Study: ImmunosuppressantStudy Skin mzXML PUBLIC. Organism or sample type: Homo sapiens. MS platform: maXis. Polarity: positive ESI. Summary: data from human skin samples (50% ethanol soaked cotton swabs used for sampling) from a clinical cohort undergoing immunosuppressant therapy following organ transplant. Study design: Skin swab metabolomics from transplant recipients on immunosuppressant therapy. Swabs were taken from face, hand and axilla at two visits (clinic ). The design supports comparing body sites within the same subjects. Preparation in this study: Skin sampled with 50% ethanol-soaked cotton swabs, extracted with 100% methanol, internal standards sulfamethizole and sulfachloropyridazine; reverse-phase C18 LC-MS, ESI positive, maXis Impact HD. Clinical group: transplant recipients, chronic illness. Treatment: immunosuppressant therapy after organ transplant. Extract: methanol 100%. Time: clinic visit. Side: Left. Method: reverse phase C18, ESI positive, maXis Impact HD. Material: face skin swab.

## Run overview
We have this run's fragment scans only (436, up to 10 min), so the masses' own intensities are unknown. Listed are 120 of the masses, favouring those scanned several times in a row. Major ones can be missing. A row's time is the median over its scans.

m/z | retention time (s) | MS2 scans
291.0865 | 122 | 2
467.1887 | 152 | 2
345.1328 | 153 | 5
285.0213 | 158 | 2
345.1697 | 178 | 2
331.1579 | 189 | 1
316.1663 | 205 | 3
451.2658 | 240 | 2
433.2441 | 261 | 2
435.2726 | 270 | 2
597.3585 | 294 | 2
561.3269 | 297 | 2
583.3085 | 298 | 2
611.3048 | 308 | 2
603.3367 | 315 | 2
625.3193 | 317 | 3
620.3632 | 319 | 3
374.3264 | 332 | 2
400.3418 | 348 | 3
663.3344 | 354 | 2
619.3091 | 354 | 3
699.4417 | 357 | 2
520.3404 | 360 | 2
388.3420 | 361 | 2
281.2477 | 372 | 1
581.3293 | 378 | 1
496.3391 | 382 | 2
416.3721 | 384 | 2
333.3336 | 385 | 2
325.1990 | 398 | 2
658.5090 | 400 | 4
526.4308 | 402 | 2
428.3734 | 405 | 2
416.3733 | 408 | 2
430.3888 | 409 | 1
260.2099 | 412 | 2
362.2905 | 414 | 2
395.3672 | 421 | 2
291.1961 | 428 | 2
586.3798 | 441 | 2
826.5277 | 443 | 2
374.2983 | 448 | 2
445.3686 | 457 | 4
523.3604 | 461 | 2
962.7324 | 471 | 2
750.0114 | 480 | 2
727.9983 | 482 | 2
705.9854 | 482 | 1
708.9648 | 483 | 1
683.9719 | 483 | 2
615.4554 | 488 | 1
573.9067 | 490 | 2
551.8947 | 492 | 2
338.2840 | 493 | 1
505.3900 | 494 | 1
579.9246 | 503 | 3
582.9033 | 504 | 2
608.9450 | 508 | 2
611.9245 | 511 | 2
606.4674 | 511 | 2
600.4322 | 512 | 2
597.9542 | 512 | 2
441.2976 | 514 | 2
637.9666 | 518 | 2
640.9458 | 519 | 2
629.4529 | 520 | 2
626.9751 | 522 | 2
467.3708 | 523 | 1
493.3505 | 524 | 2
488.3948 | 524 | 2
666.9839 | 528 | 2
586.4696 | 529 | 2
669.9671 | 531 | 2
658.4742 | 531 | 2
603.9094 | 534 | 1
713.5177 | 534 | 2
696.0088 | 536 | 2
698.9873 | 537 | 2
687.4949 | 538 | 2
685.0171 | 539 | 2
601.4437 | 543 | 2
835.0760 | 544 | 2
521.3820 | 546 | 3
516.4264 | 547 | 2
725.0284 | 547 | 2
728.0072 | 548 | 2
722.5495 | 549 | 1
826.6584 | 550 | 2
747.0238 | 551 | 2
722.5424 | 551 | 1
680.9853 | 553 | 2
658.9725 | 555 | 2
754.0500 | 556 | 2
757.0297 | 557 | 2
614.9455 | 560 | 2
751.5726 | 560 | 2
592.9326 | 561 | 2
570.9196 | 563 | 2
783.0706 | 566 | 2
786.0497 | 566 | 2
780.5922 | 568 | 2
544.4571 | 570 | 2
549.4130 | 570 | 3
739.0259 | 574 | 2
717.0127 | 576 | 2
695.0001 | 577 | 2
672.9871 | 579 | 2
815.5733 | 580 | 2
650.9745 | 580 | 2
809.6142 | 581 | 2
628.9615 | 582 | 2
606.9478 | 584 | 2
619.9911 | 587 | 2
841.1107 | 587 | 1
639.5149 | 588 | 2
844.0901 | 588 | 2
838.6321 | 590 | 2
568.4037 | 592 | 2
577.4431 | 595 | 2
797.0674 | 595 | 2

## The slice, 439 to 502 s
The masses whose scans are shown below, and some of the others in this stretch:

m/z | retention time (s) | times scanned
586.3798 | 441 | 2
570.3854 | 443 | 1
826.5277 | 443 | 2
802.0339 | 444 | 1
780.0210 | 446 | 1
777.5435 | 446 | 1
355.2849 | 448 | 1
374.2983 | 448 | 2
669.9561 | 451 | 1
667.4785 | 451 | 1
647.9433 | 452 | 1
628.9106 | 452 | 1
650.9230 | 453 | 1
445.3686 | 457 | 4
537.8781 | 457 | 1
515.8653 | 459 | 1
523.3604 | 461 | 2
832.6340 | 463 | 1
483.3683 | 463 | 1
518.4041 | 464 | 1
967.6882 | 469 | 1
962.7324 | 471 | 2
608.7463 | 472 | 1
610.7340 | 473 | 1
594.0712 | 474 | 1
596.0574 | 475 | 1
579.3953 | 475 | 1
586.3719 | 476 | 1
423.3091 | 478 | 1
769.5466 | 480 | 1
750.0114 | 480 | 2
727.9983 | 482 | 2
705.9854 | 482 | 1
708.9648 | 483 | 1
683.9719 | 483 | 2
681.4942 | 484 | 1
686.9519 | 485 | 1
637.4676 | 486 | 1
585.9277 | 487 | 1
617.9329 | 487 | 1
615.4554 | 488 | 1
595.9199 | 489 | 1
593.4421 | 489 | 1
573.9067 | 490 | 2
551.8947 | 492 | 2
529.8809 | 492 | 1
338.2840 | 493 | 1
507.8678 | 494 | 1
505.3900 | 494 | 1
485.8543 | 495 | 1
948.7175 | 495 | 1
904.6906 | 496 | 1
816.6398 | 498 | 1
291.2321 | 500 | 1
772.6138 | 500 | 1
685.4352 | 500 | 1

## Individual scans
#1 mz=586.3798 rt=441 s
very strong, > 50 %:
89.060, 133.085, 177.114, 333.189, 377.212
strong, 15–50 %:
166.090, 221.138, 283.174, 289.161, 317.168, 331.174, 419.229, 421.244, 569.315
Ion formula probably C27H56NO12+. The call may need more than this one scan.

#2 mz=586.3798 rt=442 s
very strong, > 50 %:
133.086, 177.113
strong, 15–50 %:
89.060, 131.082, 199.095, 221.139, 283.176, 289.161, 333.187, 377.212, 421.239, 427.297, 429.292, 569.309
Ion formula probably C27H56NO12+. The call may need more than this one scan.

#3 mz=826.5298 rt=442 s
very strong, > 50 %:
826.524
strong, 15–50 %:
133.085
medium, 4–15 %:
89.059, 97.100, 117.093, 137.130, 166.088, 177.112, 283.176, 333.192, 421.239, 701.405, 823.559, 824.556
Low-mass fragments fit 97.100 C7H13+, 89.059 C4H9O2+.

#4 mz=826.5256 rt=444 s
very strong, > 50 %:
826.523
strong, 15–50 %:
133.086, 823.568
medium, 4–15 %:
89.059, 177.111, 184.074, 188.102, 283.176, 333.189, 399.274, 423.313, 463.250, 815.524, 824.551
Low-mass fragments fit 89.059 C4H9O2+.

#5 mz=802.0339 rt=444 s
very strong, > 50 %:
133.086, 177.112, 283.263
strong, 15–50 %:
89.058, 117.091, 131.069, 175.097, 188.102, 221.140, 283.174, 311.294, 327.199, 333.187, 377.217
No confident match or formula.

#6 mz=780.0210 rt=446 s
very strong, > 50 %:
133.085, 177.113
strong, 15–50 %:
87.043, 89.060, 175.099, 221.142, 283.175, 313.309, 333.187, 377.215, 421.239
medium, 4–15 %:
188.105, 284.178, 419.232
Low-mass fragments fit 89.060 C4H9O2+.

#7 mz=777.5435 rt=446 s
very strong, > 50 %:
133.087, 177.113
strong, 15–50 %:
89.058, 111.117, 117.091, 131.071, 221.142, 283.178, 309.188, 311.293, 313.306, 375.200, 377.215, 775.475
Low-mass fragments fit 133.087 C6H13O3+, 131.071 C6H11O3+, 111.117 C8H15+.

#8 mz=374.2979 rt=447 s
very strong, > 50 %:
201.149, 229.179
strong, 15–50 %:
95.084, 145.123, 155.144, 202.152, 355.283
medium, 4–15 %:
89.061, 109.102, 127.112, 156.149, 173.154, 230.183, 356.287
Low-mass fragments fit 155.144 C10H19O+, 145.123 C8H17O2+.

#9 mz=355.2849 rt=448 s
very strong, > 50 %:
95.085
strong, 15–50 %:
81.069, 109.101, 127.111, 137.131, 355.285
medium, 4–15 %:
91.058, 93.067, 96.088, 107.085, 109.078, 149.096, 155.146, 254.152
Likely formula C21H40O5 ([M+H-H2O]+, ion C21H39O4+). Estimated probability 0.71.
Assigned peaks:
m/z 81.069 C6H9+
m/z 95.085 C7H11+
m/z 107.085 C8H11+
m/z 109.101 C8H13+
m/z 127.111 C8H15O+
m/z 149.096 C10H13O+
m/z 355.285 precursor

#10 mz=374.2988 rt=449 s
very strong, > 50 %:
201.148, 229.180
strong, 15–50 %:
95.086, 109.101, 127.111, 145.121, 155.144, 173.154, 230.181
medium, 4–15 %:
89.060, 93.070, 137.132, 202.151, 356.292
Low-mass fragments fit 173.154 C10H21O2+, 155.144 C10H19O+, 137.132 C10H17+, 109.101 C8H13+, 95.086 C7H11+, 93.070 C7H9+, 89.060 C4H9O2+.

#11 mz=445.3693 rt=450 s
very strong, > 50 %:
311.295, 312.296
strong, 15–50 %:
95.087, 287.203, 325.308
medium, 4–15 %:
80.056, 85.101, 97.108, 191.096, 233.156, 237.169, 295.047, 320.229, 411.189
Ion formula probably C29H49O3+. This scan alone may not settle the call. Estimated probability 0.79.
Assigned peaks:
m/z 85.101 C6H13+
m/z 95.087 C7H11+
m/z 287.203 C19H27O2+ (loss of C10H22O)
m/z 311.295 C20H39O2+ (loss of C9H10O)
m/z 325.308 C21H41O2+ (loss of C8H8O)

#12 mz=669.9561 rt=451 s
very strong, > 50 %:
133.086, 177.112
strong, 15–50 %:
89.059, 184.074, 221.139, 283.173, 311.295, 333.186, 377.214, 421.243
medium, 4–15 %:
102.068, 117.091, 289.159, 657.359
Low-mass fragments fit 89.059 C4H9O2+.

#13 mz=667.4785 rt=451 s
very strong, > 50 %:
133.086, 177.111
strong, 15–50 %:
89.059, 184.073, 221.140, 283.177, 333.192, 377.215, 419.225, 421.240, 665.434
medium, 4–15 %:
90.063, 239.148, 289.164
Low-mass fragments fit 133.086 C6H13O3+, 89.059 C4H9O2+.

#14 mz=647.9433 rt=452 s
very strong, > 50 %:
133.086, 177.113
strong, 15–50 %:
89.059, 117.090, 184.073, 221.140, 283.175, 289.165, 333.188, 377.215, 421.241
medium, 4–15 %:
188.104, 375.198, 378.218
Low-mass fragments fit 89.059 C4H9O2+.

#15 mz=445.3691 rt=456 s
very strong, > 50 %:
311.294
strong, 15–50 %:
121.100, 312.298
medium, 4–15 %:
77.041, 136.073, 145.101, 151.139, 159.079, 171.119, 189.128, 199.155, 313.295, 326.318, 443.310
Ion formula probably C29H49O3+. This scan alone may not settle the call. Estimated probability 0.76.
Assigned peaks:
m/z 145.101 C11H13+
m/z 159.079 C11H11O+
m/z 189.128 C13H17O+
m/z 311.294 C20H39O2+ (loss of C9H10O)

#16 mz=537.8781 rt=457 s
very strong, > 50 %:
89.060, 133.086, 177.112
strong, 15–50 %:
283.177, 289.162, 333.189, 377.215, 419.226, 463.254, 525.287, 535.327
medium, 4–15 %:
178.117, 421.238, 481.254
Low-mass fragments fit 89.060 C4H9O2+.

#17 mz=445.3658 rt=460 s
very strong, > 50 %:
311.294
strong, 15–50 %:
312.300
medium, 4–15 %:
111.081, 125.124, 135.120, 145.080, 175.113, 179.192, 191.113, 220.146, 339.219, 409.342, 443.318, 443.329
Ion formula probably C29H49O3+. This scan alone may not settle the call. Estimated probability 0.90.
Assigned peaks:
m/z 111.081 C7H11O+
m/z 311.294 C20H39O2+ (loss of C9H10O)

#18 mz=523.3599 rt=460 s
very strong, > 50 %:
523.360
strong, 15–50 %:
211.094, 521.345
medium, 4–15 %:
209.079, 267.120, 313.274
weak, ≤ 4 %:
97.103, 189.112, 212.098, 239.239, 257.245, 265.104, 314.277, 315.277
Ion formula probably C28H52NaO7+.
Assigned peaks:
m/z 189.112 C9H17O4+
m/z 209.079 C9H14NaO4+
m/z 211.094 C9H16NaO4+
m/z 265.104 C12H18NaO5+
m/z 267.120 C12H20NaO5+
m/z 313.274 C19H37O3+
m/z 523.360 precursor

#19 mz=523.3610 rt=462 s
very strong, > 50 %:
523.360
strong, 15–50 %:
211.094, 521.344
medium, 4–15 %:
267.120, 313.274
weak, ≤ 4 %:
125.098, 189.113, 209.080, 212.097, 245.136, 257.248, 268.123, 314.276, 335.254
Ion formula C28H52NaO7+; adduct and structure open. Estimated probability 1.00.
Assigned peaks:
m/z 189.113 C9H17O4+
m/z 211.094 C9H16NaO4+
m/z 245.136 C10H22NaO5+
m/z 257.248 C16H33O2+
m/z 267.120 C12H20NaO5+
m/z 313.274 C19H37O3+
m/z 335.254 C19H36NaO3+ (loss of C9H16O4)
m/z 523.360 precursor

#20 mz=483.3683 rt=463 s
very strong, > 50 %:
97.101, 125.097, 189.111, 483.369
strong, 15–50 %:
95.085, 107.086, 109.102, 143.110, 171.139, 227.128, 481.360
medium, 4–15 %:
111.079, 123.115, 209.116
Ion formula C28H51O6+; adduct and structure open. Possibly formed in the source. Estimated probability 0.92.
Assigned peaks:
m/z 95.085 C7H11+
m/z 97.101 C7H13+
m/z 107.086 C8H11+
m/z 109.102 C8H13+
m/z 125.097 C8H13O+
m/z 171.139 C10H19O2+
m/z 227.128 C12H19O4+
m/z 483.369 precursor

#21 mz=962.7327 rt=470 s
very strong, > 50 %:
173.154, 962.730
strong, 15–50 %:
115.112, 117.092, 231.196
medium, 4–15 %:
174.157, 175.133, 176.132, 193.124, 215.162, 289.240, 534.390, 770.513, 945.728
Ion formula probably C49H104NO16+. Estimated probability 0.50.
Possible structures for C49H100O16 [M+NH4]+ (probability):
CCCCOCC(C)OCC(C)OCC(C)OCC(C)OCC(C)OCC(C)OCC(C)OCC(C)OCC(C)OCC(C)OCC(C)OCC(C)OCC(C)OCC(C)OCC(C)O (in silico) 0.13
none of these 0.87
Assigned peaks:
m/z 115.112 C7H15O+
m/z 173.154 C10H21O2+
m/z 175.133 C9H19O3+
m/z 231.196 C13H27O3+
m/z 962.730 precursor

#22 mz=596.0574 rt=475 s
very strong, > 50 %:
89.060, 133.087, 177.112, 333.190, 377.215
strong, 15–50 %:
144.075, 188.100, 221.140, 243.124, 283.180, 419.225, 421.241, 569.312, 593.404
Low-mass fragments fit 133.087 C6H13O3+, 89.060 C4H9O2+.

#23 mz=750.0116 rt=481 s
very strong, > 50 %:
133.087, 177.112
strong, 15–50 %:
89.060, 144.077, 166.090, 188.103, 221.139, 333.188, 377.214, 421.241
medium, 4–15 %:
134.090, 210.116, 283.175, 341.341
Low-mass fragments fit 133.087 C6H13O3+, 89.060 C4H9O2+.

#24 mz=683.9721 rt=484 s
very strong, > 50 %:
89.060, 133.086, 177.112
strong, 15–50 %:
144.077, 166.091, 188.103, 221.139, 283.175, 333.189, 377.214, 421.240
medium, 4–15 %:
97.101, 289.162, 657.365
Low-mass fragments fit 97.101 C7H13+, 89.060 C4H9O2+.

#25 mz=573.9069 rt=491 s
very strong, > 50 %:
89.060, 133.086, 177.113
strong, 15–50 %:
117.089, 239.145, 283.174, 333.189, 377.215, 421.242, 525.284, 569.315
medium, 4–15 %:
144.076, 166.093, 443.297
Low-mass fragments fit 144.076 C5H10N3O2+, 89.060 C4H9O2+.

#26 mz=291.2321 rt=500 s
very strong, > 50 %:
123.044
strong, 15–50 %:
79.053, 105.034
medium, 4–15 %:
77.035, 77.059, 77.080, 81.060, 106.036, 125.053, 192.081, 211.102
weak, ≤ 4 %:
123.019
[M+H]+ of C19H30O2; a weak lead is alkyl (c12-15) benzoate, CCCCCCCCCCCCOC(=O)c1ccccc1 or something close to it. Estimated probability 0.59.
Assigned peaks:
m/z 77.059 C3H9O2+
m/z 79.053 C6H7+
m/z 105.034 C7H5O+ (loss of C12H26O)
m/z 123.044 C7H7O2+ (loss of C12H24)

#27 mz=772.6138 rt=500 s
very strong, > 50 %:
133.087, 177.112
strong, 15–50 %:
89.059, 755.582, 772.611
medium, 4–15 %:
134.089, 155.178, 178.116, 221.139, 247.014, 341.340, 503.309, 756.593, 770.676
Likely formula C40H82O12 ([M+NH4]+, ion C40H86NO12+). Estimated probability 0.95. Class: Organooxygen compounds.
Possible structures for C40H82O12 [M+NH4]+ (probability):
CCCCCCCCCCCCCCCCCCOCCOCCOCCOCCOCCOCCOCCOCCOCCOCCOCCO 0.45
none of these 0.55
Assigned peaks:
m/z 89.059 C4H9O2+
m/z 133.087 C6H13O3+
m/z 177.112 C8H17O4+
m/z 221.139 C10H21O5+
m/z 341.340 C22H45O2+
m/z 503.309 C22H47O12+
m/z 772.611 precursor

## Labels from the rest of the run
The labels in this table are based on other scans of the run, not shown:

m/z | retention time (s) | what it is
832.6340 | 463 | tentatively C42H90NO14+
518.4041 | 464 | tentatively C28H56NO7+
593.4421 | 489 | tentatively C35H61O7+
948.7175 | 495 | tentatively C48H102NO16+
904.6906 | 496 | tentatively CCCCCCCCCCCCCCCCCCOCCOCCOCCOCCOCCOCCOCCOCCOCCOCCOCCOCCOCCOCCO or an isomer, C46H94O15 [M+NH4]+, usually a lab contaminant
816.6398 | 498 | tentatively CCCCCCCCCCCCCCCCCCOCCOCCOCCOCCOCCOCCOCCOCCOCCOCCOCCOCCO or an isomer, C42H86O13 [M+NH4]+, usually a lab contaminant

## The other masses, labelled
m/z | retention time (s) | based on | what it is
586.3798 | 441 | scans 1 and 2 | tentatively C27H56NO12+
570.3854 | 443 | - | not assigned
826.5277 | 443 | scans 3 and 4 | not assigned
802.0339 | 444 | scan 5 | not assigned
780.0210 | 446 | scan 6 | not assigned
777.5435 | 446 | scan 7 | not assigned
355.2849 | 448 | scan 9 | probably C21H40O5 [M+H-H2O]+
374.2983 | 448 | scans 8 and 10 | not assigned
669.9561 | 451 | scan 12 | not assigned
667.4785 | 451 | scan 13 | not assigned
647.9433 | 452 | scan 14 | not assigned
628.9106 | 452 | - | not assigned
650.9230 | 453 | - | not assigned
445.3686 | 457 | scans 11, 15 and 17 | tentatively C29H49O3+
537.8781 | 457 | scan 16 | not assigned
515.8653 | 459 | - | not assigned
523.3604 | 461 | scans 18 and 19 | tentatively C28H52NaO7+
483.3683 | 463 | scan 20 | probably C28H51O6+
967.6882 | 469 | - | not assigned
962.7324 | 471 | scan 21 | tentatively C49H104NO16+
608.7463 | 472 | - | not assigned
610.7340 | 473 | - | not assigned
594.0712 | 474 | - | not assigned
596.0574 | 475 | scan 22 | not assigned
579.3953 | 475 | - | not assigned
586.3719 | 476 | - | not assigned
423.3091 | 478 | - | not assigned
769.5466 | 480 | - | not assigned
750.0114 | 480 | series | probably an ethoxylated polymer, one of a series with steps of C2H4O
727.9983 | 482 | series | probably an ethoxylated polymer, one of a series with steps of C2H4O
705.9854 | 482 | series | probably an ethoxylated polymer, one of a series with steps of C2H4O
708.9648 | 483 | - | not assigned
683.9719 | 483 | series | probably an ethoxylated polymer, one of a series with steps of C2H4O
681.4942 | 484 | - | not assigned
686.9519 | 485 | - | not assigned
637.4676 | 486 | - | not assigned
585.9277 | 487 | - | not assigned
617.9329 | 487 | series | probably an ethoxylated polymer, one of a series with steps of C2H4O
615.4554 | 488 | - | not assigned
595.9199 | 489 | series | probably an ethoxylated polymer, one of a series with steps of C2H4O
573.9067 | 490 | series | probably an ethoxylated polymer, one of a series with steps of C2H4O
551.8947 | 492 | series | probably an ethoxylated polymer, one of a series with steps of C2H4O
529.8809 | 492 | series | probably an ethoxylated polymer, one of a series with steps of C2H4O
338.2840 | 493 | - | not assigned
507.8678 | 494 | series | probably an ethoxylated polymer, one of a series with steps of C2H4O
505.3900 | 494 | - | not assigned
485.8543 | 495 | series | probably an ethoxylated polymer, one of a series with steps of C2H4O
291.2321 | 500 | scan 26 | tentatively alkyl (c12-15) benzoate or an isomer, C19H30O2 [M+H]+, usually a lab contaminant
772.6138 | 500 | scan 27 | probably C40H82O12 [M+NH4]+
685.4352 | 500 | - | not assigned